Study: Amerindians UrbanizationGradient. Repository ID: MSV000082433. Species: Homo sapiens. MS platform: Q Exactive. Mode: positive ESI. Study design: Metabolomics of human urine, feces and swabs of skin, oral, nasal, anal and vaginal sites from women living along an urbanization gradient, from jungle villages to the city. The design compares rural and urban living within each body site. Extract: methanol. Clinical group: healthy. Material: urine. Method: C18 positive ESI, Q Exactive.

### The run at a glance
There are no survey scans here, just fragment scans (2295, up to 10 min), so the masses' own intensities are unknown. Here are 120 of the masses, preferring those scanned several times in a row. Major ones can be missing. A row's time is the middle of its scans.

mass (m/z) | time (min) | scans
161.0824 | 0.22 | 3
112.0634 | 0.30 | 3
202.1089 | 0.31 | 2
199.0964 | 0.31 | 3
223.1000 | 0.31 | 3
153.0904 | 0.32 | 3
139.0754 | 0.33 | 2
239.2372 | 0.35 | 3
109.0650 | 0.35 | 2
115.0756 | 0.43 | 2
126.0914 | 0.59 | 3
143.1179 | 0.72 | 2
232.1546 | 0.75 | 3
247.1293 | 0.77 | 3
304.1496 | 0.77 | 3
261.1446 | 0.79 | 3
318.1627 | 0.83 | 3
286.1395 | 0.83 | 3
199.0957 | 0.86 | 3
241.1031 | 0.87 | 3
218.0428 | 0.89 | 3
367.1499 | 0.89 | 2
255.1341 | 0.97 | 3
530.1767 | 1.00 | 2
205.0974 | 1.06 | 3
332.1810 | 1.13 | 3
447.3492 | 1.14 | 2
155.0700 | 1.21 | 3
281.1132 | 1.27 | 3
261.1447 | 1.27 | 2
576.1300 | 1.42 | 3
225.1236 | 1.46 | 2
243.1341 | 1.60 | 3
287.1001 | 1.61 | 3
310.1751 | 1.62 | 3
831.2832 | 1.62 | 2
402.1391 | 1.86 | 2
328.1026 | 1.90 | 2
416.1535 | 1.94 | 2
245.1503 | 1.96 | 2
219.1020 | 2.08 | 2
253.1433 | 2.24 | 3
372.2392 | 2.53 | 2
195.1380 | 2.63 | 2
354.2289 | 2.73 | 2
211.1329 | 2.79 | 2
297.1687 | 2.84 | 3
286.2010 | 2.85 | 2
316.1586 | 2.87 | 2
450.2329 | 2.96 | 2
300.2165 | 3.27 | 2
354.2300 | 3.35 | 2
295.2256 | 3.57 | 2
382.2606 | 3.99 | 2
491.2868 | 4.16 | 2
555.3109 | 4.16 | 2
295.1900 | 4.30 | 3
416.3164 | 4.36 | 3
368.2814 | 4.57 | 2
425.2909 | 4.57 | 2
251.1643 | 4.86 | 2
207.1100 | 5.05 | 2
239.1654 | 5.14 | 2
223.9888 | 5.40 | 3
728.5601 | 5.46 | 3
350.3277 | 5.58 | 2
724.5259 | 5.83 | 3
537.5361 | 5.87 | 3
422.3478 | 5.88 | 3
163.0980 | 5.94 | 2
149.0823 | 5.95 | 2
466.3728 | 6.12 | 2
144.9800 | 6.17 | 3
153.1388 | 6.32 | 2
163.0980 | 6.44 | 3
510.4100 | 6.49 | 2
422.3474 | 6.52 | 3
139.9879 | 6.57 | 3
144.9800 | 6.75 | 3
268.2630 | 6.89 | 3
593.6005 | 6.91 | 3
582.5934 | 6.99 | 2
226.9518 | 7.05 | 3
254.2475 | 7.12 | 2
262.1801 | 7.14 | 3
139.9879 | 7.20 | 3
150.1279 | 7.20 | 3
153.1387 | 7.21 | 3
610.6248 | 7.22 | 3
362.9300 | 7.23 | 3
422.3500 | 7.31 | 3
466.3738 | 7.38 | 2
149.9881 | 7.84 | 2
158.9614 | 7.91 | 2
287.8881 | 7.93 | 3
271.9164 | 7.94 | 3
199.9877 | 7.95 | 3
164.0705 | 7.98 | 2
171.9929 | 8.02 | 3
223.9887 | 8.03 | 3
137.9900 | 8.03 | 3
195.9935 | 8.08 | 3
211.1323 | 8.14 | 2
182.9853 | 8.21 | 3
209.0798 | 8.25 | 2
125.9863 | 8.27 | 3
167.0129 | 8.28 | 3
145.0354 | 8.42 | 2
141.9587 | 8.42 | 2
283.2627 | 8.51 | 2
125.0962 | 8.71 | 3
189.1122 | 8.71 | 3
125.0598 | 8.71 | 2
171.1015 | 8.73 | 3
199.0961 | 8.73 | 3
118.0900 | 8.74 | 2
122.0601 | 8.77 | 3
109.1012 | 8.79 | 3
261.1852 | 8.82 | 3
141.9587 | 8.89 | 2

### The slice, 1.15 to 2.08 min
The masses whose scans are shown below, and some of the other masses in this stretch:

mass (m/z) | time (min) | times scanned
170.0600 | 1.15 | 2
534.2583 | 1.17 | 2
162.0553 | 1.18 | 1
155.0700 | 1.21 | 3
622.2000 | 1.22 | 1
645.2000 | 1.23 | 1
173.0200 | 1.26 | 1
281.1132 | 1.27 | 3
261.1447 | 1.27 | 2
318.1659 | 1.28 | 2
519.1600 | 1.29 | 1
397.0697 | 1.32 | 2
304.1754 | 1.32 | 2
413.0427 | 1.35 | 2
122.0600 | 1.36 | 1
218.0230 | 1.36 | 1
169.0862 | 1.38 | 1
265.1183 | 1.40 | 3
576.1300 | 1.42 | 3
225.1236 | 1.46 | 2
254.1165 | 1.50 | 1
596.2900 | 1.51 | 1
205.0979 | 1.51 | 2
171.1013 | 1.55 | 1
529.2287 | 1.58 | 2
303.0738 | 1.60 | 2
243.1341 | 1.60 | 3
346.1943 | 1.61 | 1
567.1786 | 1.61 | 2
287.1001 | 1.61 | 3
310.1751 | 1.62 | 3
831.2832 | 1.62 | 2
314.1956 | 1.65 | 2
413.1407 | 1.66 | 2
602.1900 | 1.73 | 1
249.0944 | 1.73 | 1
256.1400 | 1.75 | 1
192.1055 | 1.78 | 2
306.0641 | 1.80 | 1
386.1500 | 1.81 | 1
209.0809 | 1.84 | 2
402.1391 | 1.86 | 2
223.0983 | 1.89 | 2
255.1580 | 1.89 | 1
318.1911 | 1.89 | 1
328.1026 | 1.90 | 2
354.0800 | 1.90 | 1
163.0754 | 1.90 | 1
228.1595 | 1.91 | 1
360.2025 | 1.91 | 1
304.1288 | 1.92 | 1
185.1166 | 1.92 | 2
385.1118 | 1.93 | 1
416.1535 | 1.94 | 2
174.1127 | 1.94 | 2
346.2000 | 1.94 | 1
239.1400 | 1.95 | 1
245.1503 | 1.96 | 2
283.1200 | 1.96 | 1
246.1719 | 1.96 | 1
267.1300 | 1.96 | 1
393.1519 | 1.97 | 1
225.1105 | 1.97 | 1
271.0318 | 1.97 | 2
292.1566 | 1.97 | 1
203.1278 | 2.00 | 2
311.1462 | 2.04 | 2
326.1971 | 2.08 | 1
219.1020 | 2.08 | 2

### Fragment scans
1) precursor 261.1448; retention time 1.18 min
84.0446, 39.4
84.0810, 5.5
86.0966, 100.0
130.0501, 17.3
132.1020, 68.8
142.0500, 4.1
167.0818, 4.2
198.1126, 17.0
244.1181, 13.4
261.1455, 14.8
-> C11H20N2O5, seen as [M+H]+. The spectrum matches gamma-Glutamylleucine, CC(C)CC(N=C(O)CCC(N)C(=O)O)C(=O)O (MSI level 2). Regioisomers cannot be ruled out by MS2.
Peak formulas, by exact mass:
- 261.1455 = precursor
- 244.1181 = C11H18NO5+ (loss of NH3)
- 198.1126 = C10H16NO3+ (loss of CH5NO2)
- 142.0500 = C6H8NO3+ (loss of C5H13NO2)
- 132.1020 = C6H14NO2+ (loss of C5H7NO3)
- 130.0501 = C5H8NO3+ (loss of C6H13NO2)
- 86.0966 = C5H12N+ (loss of C6H9NO5)
- 84.0446 = C4H6NO+ (loss of C7H15NO4)

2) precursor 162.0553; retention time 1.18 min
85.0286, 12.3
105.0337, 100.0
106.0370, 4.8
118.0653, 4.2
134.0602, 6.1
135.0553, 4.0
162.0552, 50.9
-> Composition C9H8NO2+; not identified further.
Peak formulas, by exact mass:
- 162.0552 = precursor
- 134.0602 = C8H8NO+ (loss of CO)
- 118.0653 = C8H8N+ (loss of CO2)
- 105.0337 = C7H5O+ (loss of C2H3NO)
- 85.0286 = C4H5O2+ (loss of C5H3N)

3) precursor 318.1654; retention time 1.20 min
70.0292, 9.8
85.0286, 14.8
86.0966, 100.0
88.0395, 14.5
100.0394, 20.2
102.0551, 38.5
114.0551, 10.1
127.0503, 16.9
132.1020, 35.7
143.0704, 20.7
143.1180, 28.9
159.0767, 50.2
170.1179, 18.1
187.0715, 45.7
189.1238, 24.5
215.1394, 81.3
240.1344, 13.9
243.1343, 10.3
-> C13H24N3O6+; most likely C13H23N3O6 as [M+H]+. No structure assigned.
Peak formulas, by exact mass:
- 243.1343 = C11H19N2O4+ (loss of C2H5NO2)
- 240.1344 = C11H18N3O3+ (loss of C2H6O3)
- 215.1394 = C10H19N2O3+ (loss of C3H5NO3)
- 189.1238 = C8H17N2O3+ (loss of C5H7NO3)
- 187.0715 = C7H11N2O4+ (loss of C6H13NO2)
- 170.1179 = C9H16NO2+ (loss of C4H8N2O4)
- 159.0767 = C6H11N2O3+ (loss of C7H13NO3)
- 143.1180 = C7H15N2O+ (loss of C6H9NO5)
- 143.0704 = C7H11O3+ (loss of C6H13N3O3)
- 132.1020 = C6H14NO2+ (loss of C7H10N2O4)
- 127.0503 = C5H7N2O2+ (loss of C8H17NO4)
- 114.0551 = C5H8NO2+
- 102.0551 = C4H8NO2+
- 100.0394 = C4H6NO2+
- 88.0395 = C3H6NO2+
- 86.0966 = C5H12N+
- 85.0286 = C4H5O2+
- 70.0292 = C3H4NO+

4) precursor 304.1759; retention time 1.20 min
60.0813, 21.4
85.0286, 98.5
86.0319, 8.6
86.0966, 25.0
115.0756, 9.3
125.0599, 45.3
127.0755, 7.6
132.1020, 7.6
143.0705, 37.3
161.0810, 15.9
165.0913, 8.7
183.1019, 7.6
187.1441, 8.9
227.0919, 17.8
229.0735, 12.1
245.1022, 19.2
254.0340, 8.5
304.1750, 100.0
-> Fragments are those of a acylcarnitine. Mass fits CAR 7:1;O2, C14H25NO6, as [M+H]+.
Peak formulas, by exact mass:
- 304.1750 = precursor
- 245.1022 = C11H17O6+ (loss of C3H9N)
- 227.0919 = C11H15O5+
- 183.1019 = C10H15O3+ (loss of C4H11NO3)
- 165.0913 = C10H13O2+
- 161.0810 = C7H13O4+ (loss of C7H13NO2)
- 143.0705 = C7H11O3+ (loss of C7H15NO3)
- 132.1020 = C6H14NO2+ (loss of C8H12O4)
- 127.0755 = C7H11O2+ (loss of C7H15NO4)
- 125.0599 = C7H9O2+ (loss of C7H17NO4)
- 115.0756 = C6H11O2+ (loss of C8H15NO4)
- 86.0966 = C5H12N+
- 85.0286 = C4H5O2+
- 60.0813 = C3H10N+

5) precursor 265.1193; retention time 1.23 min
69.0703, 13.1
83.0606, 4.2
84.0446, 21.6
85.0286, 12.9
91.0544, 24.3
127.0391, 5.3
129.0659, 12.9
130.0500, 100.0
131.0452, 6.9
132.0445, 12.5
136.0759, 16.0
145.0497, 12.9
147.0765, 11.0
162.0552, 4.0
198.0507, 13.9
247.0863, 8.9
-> [M+H]+ of C13H16N2O4. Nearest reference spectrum Phenylacetylglutamine, NC(=O)CCC(NC(=O)Cc1ccccc1)C(=O)O; the fit is partial, so an isomer is as likely.
Peak formulas, by exact mass:
- 147.0765 = C5H11N2O3+ (loss of C8H6O)
- 136.0759 = C8H10NO+ (loss of C5H7NO3)
- 130.0500 = C5H8NO3+ (loss of C8H9NO)
- 129.0659 = C5H9N2O2+ (loss of C8H8O2)
- 91.0544 = C7H7+ (loss of C6H10N2O4)
- 84.0446 = C4H6NO+ (loss of C9H11NO3)
- 83.0606 = C4H7N2+ (loss of C9H10O4)

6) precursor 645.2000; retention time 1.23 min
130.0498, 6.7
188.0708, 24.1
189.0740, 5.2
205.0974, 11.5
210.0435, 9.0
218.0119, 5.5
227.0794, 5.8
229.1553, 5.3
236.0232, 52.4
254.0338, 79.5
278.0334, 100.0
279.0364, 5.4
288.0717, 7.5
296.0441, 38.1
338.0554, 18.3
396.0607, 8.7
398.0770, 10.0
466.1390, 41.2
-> Small ions: 130.0498 C5H8NO3+.

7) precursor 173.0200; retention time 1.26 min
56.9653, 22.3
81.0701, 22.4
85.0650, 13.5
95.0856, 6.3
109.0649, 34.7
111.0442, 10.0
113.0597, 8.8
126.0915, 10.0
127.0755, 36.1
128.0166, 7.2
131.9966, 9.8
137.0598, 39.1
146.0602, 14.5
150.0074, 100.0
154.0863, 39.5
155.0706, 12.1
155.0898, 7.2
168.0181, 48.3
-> Unassigned.

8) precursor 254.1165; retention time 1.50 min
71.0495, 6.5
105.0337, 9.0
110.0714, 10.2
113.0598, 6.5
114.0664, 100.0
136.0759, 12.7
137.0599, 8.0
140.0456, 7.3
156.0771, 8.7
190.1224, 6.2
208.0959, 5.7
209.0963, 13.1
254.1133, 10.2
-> Losses from the precursor: CH3NO to 209.0963. Small ions: 136.0759 C8H10NO+, 113.0598 C6H9O2+, 110.0714 C5H8N3+, 71.0495 C4H7O+.

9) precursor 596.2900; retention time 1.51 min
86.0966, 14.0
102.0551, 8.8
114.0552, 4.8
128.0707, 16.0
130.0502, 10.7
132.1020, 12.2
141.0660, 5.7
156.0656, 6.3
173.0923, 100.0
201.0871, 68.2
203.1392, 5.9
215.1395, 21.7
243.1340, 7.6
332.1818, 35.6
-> Small ions: 173.0923 C7H13N2O3+, 141.0660 C6H9N2O2+, 130.0502 C5H8NO3+, 128.0707 C6H10NO2+, 102.0551 C4H8NO2+, 86.0966 C5H12N+.

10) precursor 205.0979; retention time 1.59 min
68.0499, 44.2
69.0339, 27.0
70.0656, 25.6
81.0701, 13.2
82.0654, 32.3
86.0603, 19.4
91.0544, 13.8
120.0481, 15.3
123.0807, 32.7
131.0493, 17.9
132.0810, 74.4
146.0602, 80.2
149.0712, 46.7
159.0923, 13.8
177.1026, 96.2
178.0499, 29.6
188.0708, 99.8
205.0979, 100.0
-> Composition C11H13N2O2+; not identified further.
Peak formulas, by exact mass:
- 205.0979 = precursor
- 188.0708 = C11H10NO2+ (loss of NH3)
- 177.1026 = C10H13N2O+ (loss of CO)
- 159.0923 = C10H11N2+ (loss of CH2O2)
- 149.0712 = C8H9N2O+ (loss of C3H4O)
- 146.0602 = C9H8NO+ (loss of C2H5NO)
- 132.0810 = C9H10N+ (loss of C2H3NO2)
- 131.0493 = C9H7O+ (loss of C2H6N2O)
- 123.0807 = C8H11O+ (loss of C3H2N2O)
- 91.0544 = C7H7+ (loss of C4H6N2O2)
- 86.0603 = C4H8NO+ (loss of C7H5NO)
- 82.0654 = C5H8N+ (loss of C6H5NO2)
- 81.0701 = C6H9+ (loss of C5H4N2O2)
- 70.0656 = C4H8N+ (loss of C7H5NO2)
- 69.0339 = C4H5O+ (loss of C7H8N2O)
- 68.0499 = C4H6N+ (loss of C7H7NO2)

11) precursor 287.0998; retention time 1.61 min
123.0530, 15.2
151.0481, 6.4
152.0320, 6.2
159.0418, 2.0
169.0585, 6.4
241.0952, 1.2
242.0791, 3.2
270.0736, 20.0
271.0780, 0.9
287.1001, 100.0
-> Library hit: Phenylacetylglutamine; C13H16N2O4; [M+Na]+; NC(=O)CCC(NC(=O)Cc1ccccc1)C(=O)O.
Peak formulas, by exact mass:
- 287.1001 = precursor
- 270.0736 = C13H13NNaO4+ (loss of NH3)
- 169.0585 = C5H10N2NaO3+ (loss of C8H6O)
- 152.0320 = C5H7NNaO3+ (loss of C8H9NO)
- 151.0481 = C5H8N2NaO2+ (loss of C8H8O2)
- 123.0530 = C4H8N2NaO+ (loss of C9H8O3)

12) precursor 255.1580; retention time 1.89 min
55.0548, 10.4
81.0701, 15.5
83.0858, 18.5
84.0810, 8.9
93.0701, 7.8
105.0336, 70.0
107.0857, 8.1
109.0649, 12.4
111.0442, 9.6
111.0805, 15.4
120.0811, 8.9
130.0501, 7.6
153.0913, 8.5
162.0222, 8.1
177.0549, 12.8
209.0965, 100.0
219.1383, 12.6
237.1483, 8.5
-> Composition C14H23O4+; not identified further.
Peak formulas, by exact mass:
- 237.1483 = C14H21O3+ (loss of H2O)
- 219.1383 = C14H19O2+ (loss of 2 H2O)
- 153.0913 = C9H13O2+ (loss of C5H10O2)
- 111.0805 = C7H11O+ (loss of C7H12O3)
- 111.0442 = C6H7O2+ (loss of C8H16O2)
- 109.0649 = C7H9O+ (loss of C7H14O3)
- 107.0857 = C8H11+ (loss of C6H12O4)
- 105.0336 = C7H5O+
- 93.0701 = C7H9+ (loss of C7H14O4)
- 83.0858 = C6H11+ (loss of C8H12O4)
- 81.0701 = C6H9+ (loss of C8H14O4)
- 55.0548 = C4H7+

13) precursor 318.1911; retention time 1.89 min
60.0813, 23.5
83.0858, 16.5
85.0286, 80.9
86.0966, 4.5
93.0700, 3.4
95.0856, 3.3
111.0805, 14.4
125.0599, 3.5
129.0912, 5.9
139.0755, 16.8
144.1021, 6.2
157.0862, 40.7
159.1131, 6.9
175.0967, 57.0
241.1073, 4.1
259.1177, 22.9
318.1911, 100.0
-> Tentatively the lipid CAR 8:1;O2 (C15H27NO6, [M+H]+).
Peak formulas, by exact mass:
- 318.1911 = precursor
- 259.1177 = C12H19O6+ (loss of C3H9N)
- 241.1073 = C12H17O5+
- 175.0967 = C8H15O4+ (loss of C7H13NO2)
- 157.0862 = C8H13O3+ (loss of C7H15NO3)
- 144.1021 = C7H14NO2+ (loss of C8H14O4)
- 139.0755 = C8H11O2+ (loss of C7H17NO4)
- 129.0912 = C7H13O2+ (loss of C8H15NO4)
- 125.0599 = C7H9O2+ (loss of C8H19NO4)
- 111.0805 = C7H11O+
- 95.0856 = C7H11+
- 93.0700 = C7H9+
- 86.0966 = C5H12N+
- 85.0286 = C4H5O2+
- 83.0858 = C6H11+
- 60.0813 = C3H10N+

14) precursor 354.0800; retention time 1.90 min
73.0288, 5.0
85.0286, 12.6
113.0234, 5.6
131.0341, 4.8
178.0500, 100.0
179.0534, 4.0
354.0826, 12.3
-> C15H16NO9+; most likely C15H15NO9 as [M+H]+. No structure assigned.
Peak formulas, by exact mass:
- 354.0826 = precursor
- 178.0500 = C9H8NO3+ (loss of C6H8O6)
- 131.0341 = C5H7O4+
- 113.0234 = C5H5O3+
- 85.0286 = C4H5O2+
- 73.0288 = C3H5O2+

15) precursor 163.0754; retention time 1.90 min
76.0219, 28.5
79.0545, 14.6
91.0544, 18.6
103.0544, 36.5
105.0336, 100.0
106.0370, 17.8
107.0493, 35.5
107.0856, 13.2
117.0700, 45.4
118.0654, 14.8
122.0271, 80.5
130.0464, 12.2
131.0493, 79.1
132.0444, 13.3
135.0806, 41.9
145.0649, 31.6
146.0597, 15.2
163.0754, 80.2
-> C10H11O2+; most likely C10H10O2 as [M+H]+. No structure assigned.
Peak formulas, by exact mass:
- 163.0754 = precursor
- 145.0649 = C10H9O+ (loss of H2O)
- 135.0806 = C9H11O+ (loss of CO)
- 131.0493 = C9H7O+ (loss of CH4O)
- 117.0700 = C9H9+ (loss of CH2O2)
- 107.0856 = C8H11+ (loss of C2O2)
- 107.0493 = C7H7O+ (loss of C3H4O)
- 105.0336 = C7H5O+ (loss of C3H6O)
- 103.0544 = C8H7+ (loss of C2H4O2)
- 91.0544 = C7H7+ (loss of C3H4O2)
- 79.0545 = C6H7+ (loss of C4H4O2)
Structure candidates for C10H10O2 [M+H]+, most likely first:
- 0.10 Benzoylacetone, CC(=O)CC(=O)c1ccccc1
- 0.07 beta-Dolabrin, C=C(C)c1cccc(O)c(=O)c1
- 0.05 6-(oxiran-2-yl)-2,3-dihydro-1-benzofuran, c1cc2c(cc1C1CO1)OCC2
- 0.78 not listed

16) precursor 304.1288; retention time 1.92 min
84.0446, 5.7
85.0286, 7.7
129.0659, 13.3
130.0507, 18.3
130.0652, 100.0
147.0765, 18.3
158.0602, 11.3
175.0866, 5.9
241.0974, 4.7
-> Likely indol-3-ylacetylglutamine, NC(=O)CCC(NC(=O)Cc1c[nH]c2ccccc12)C(=O)O (C15H17N3O4, [M+H]+).
Peak formulas, by exact mass:
- 241.0974 = C14H13N2O2+ (loss of CH5NO2)
- 175.0866 = C10H11N2O+ from *NC(=O)Cc1c[nH]c2ccccc12
- 158.0602 = C10H8NO+ from *C(=O)Cc1c[nH]c2ccccc12
- 147.0765 = C5H11N2O3+ from *NC(CCC(N)=O)C(=O)O
- 130.0652 = C9H8N+ indolylmethyl (quinolinium)
- 130.0507 = C5H8NO3+ from *C(CCC(N)=O)C(=O)O
- 129.0659 = C5H9N2O2+ (loss of C10H9NO2)
- 85.0286 = C4H5O2+
- 84.0446 = C4H6NO+
Structure candidates for C15H17N3O4 [M+H]+, most likely first:
- 0.72 indol-3-ylacetylglutamine, NC(=O)CCC(NC(=O)Cc1c[nH]c2ccccc12)C(=O)O
- 0.28 not listed

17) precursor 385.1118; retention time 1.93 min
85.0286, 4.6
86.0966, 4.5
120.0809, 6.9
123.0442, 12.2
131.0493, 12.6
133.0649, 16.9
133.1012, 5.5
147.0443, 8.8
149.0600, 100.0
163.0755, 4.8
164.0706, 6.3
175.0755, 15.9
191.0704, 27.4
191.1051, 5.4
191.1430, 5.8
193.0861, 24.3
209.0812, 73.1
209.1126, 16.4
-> Losses from the precursor: C6H8O6 to 209.0812. Small ions: 133.1012 C10H13+, 123.0442 C7H7O2+, 120.0809 C8H10N+. Candidate ion formulas, none certain: C11H22N4O9P+ 0.38.

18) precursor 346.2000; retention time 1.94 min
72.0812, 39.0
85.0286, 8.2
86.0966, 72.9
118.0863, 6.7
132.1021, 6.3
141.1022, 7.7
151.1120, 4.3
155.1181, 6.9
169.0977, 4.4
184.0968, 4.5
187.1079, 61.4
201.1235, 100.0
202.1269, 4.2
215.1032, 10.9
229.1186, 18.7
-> Small ions: 155.1181 C8H15N2O+, 132.1021 C6H14NO2+, 118.0863 C5H12NO2+, 86.0966 C5H12N+, 85.0286 C4H5O2+, 72.0812 C4H10N+.

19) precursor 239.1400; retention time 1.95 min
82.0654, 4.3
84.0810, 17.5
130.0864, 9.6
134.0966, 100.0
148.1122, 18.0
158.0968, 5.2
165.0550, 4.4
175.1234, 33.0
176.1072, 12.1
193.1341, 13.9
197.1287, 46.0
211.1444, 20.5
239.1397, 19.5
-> C12H19N2O3+; most likely C12H18N2O3 as [M+H]+. No structure assigned. Likely class: Carboxylic acids and derivatives.
Peak formulas, by exact mass:
- 239.1397 = precursor
- 211.1444 = C11H19N2O2+ (loss of CO)
- 197.1287 = C10H17N2O2+ (loss of C2H2O)
- 193.1341 = C11H17N2O+ (loss of CH2O2)
- 176.1072 = C11H14NO+ (loss of CH5NO2)
- 175.1234 = C11H15N2+ (loss of CH2O2 + H2O)
- 165.0550 = C9H9O3+ (loss of C3H10N2)
- 158.0968 = C11H12N+
- 148.1122 = C10H14N+ (loss of C2H5NO3)
- 134.0966 = C9H12N+ (loss of C3H7NO3)
- 130.0864 = C6H12NO2+ (loss of C6H7NO)
- 84.0810 = C5H10N+ (loss of C7H9NO3)
- 82.0654 = C5H8N+ (loss of C7H11NO3)
Structure candidates for C12H18N2O3 [M+H]+, most likely first:
- 0.09 CC(=O)NC(CCCCn1cccc1)C(=O)O (in silico)
- 0.04 CC(=O)c1cccn1CCCCC(N)C(=O)O (in silico)
- 0.87 not listed

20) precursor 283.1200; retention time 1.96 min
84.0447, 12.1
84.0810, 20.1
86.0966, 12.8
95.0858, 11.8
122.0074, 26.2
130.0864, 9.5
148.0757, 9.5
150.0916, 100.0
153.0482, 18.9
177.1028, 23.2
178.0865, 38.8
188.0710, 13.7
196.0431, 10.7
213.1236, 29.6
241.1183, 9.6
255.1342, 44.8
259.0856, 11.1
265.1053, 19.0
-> Small ions: 150.0916 C9H12NO+, 130.0864 C6H12NO2+, 95.0858 C7H11+, 86.0966 C5H12N+, 84.0810 C5H10N+, 84.0447 C4H6NO+.

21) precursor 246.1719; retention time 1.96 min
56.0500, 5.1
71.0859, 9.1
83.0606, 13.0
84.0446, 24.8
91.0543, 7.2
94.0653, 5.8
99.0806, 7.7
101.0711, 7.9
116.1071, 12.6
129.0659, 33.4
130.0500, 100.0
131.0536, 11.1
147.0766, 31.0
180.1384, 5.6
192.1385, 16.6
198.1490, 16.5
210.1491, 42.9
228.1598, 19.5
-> Small ions: 130.0500 C5H8NO3+, 116.1071 C6H14NO+, 99.0806 C6H11O+, 84.0446 C4H6NO+, 83.0606 C4H7N2+, 71.0859 C5H11+, 56.0500 C3H6N+.

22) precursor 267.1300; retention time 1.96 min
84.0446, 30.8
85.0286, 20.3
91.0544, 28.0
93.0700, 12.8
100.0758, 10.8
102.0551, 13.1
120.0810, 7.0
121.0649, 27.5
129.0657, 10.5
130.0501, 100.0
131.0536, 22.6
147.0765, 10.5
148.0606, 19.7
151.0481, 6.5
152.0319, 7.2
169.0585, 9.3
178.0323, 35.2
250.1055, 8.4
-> Small ions: 147.0765 C5H11N2O3+, 130.0501 C5H8NO3+, 129.0657 C5H9N2O2+, 102.0551 C4H8NO2+, 100.0758 C5H10NO+, 93.0700 C7H9+, 85.0286 C4H5O2+, 84.0446 C4H6NO+.

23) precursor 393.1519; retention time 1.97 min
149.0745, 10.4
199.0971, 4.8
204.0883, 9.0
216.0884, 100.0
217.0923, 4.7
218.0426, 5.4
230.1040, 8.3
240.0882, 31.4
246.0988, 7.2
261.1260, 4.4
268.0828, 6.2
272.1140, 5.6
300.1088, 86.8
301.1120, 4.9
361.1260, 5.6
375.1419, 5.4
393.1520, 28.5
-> Tentatively COC(=O)NC(C(=O)OC)C(O)Cc1c(C)nc2n(C)c3nc[nH]c3c(=O)n12 (C16H20N6O6, [M+H]+). Likely class: Carboxylic acids and derivatives.
Peak formulas, by exact mass:
- 393.1520 = precursor
- 375.1419 = C16H19N6O5+ (loss of H2O)
- 361.1260 = C15H17N6O5+ (loss of CH4O)
- 300.1088 = C14H14N5O3+ (loss of C2H7NO3)
- 246.0988 = C11H12N5O2+ (loss of C5H9NO4)
- 230.1040 = C11H12N5O+ (loss of C5H9NO5)
- 216.0884 = C10H10N5O+ (loss of C6H11NO5)
- 204.0883 = C9H10N5O+ (loss of C7H11NO5)
Structure candidates for C16H20N6O6 [M+H]+, most likely first:
- 0.66 COC(=O)NC(C(=O)OC)C(O)Cc1c(C)nc2n(C)c3nc[nH]c3c(=O)n12
- 0.03 COC(=O)NC(CC(O)c1c(C)nc2n(C)c3nc[nH]c3c(=O)n12)C(=O)OC (in silico)
- 0.31 not listed

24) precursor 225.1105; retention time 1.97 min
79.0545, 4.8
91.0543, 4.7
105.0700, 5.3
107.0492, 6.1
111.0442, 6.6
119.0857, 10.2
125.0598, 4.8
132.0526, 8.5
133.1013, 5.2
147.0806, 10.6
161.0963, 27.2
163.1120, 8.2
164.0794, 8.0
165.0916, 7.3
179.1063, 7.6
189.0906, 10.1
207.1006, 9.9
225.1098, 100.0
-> C10H18NaO4+; most likely C10H18O4 as [M+Na]+. No structure assigned. This ion alone may not settle the call.
Peak formulas, by exact mass:
- 225.1098 = precursor
- 165.0916 = C10H13O2+
- 147.0806 = C10H11O+
- 133.1013 = C10H13+
- 125.0598 = C7H9O2+
- 119.0857 = C9H11+
- 111.0442 = C6H7O2+
- 107.0492 = C7H7O+
- 105.0700 = C8H9+
- 91.0543 = C7H7+
- 79.0545 = C6H7+

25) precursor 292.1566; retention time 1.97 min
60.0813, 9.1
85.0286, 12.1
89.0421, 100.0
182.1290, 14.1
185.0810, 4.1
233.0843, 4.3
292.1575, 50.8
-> Best ion formula, uncertain: C13H26NO4S+. This scan alone may not settle the call.
Peak formulas, by exact mass:
- 292.1575 = precursor
- 233.0843 = C10H17O4S+ (loss of C3H9N)
- 185.0810 = C9H13O4+
- 89.0421 = C4H9S+
- 85.0286 = C4H5O2+
- 60.0813 = C3H10N+

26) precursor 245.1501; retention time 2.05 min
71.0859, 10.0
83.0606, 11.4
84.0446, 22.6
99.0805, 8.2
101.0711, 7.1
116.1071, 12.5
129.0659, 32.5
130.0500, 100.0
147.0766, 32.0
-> Level 2: C11H20N2O4 | [M+H]+ | CCCCCC(=O)NC(CCC(N)=O)C(=O)O.
Peak formulas, by exact mass:
- 147.0766 = C5H11N2O3+ from *NC(CCC(N)=O)C(=O)O
- 130.0500 = C5H8NO3+ from *C(CCC(N)=O)C(=O)O
- 129.0659 = C5H9N2O2+ (loss of C6H12O2)
- 116.1071 = C6H14NO+ from *NC(=O)CCCCC
- 101.0711 = C4H9N2O+ (loss of C7H12O3)
- 99.0805 = C6H11O+ from *C(=O)CCCCC
- 84.0446 = C4H6NO+ (loss of C7H15NO3)
- 83.0606 = C4H7N2+ (loss of C7H14O4)
- 71.0859 = C5H11+ from *CCCCC

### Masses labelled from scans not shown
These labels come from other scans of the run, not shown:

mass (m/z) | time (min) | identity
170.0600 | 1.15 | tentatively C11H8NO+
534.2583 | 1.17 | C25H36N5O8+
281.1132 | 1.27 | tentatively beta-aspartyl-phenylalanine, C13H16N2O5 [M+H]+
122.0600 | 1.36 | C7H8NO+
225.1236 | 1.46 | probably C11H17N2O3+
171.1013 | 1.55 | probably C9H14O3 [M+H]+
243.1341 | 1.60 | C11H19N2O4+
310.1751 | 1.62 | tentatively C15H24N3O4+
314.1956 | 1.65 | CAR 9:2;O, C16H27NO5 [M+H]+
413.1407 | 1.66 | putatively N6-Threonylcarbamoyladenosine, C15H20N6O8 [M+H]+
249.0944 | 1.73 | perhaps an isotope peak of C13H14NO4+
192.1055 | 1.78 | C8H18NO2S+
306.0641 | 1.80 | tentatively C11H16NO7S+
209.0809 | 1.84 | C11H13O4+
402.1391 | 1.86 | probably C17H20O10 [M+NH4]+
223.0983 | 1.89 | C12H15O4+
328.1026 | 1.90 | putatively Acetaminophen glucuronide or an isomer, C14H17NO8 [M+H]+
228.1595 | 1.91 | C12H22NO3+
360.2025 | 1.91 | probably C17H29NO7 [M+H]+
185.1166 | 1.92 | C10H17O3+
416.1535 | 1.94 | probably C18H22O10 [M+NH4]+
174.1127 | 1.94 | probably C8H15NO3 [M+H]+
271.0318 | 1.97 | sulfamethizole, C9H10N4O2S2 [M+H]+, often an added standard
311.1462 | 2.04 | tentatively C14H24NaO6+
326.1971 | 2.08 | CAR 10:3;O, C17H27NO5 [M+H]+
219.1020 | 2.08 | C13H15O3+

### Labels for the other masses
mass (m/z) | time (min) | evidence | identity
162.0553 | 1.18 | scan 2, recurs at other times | C9H8NO2+ (perhaps background, or a peak's tail)
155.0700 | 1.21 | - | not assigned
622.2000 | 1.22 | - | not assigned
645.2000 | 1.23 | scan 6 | not assigned
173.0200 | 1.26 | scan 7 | not assigned
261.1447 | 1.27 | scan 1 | putatively gamma-Glutamylleucine or an isomer, C11H20N2O5 [M+H]+
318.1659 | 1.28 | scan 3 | probably C13H23N3O6 [M+H]+
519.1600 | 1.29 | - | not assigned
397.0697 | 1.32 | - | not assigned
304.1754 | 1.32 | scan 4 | CAR 7:1;O2, C14H25NO6 [M+H]+
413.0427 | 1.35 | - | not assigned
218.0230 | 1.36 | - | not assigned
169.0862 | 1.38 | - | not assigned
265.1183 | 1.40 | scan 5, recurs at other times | tentatively Phenylacetylglutamine or an isomer, C13H16N2O4 [M+H]+ (perhaps background, or a peak's tail)
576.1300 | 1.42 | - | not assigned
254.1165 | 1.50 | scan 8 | not assigned
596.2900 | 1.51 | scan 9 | not assigned
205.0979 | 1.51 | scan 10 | C11H13N2O2+
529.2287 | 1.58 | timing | probably [2M+H]+ of the molecule that gives 287.1001 (putatively Phenylacetylglutamine)
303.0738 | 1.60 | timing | probably [M+K]+ of the molecule that gives 287.1001 (putatively Phenylacetylglutamine)
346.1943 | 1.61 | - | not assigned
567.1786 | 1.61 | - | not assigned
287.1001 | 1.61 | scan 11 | putatively Phenylacetylglutamine, C13H16N2O4 [M+Na]+
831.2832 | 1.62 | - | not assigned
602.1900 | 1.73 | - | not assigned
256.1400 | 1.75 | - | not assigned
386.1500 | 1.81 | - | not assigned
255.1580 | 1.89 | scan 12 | C14H23O4+
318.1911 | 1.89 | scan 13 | tentatively CAR 8:1;O2, C15H27NO6 [M+H]+
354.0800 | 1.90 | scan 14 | probably C15H15NO9 [M+H]+
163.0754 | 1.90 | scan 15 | probably C10H10O2 [M+H]+
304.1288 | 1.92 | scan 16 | likely indol-3-ylacetylglutamine, C15H17N3O4 [M+H]+
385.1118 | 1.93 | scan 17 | not assigned
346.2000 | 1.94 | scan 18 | not assigned
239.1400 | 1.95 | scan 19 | probably C12H18N2O3 [M+H]+
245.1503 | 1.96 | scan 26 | putatively CCCCCC(=O)NC(CCC(N)=O)C(=O)O, C11H20N2O4 [M+H]+
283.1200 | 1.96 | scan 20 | not assigned
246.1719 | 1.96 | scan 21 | not assigned
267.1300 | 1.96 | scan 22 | not assigned
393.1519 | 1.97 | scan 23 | tentatively COC(=O)NC(C(=O)OC)C(O)Cc1c(C)nc2n(C)c3nc[nH]c3c(=O)n12, C16H20N6O6 [M+H]+
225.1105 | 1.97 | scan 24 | probably C10H18O4 [M+Na]+
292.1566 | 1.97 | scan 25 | tentatively C13H26NO4S+
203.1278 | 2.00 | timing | probably [M+H]+ of the molecule that gives 225.1105 (C10H18O4)

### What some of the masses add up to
- At 1.61 min, 3 masses probably come from one molecule, putatively Phenylacetylglutamine (C13H16N2O4): 287.1001 [M+Na]+, 303.0738 [M+K]+ and 529.2287 [2M+H]+.
- At 1.97 min, 2 masses probably come from one molecule, C10H18O4: 225.1105 [M+Na]+ and 203.1278 [M+H]+.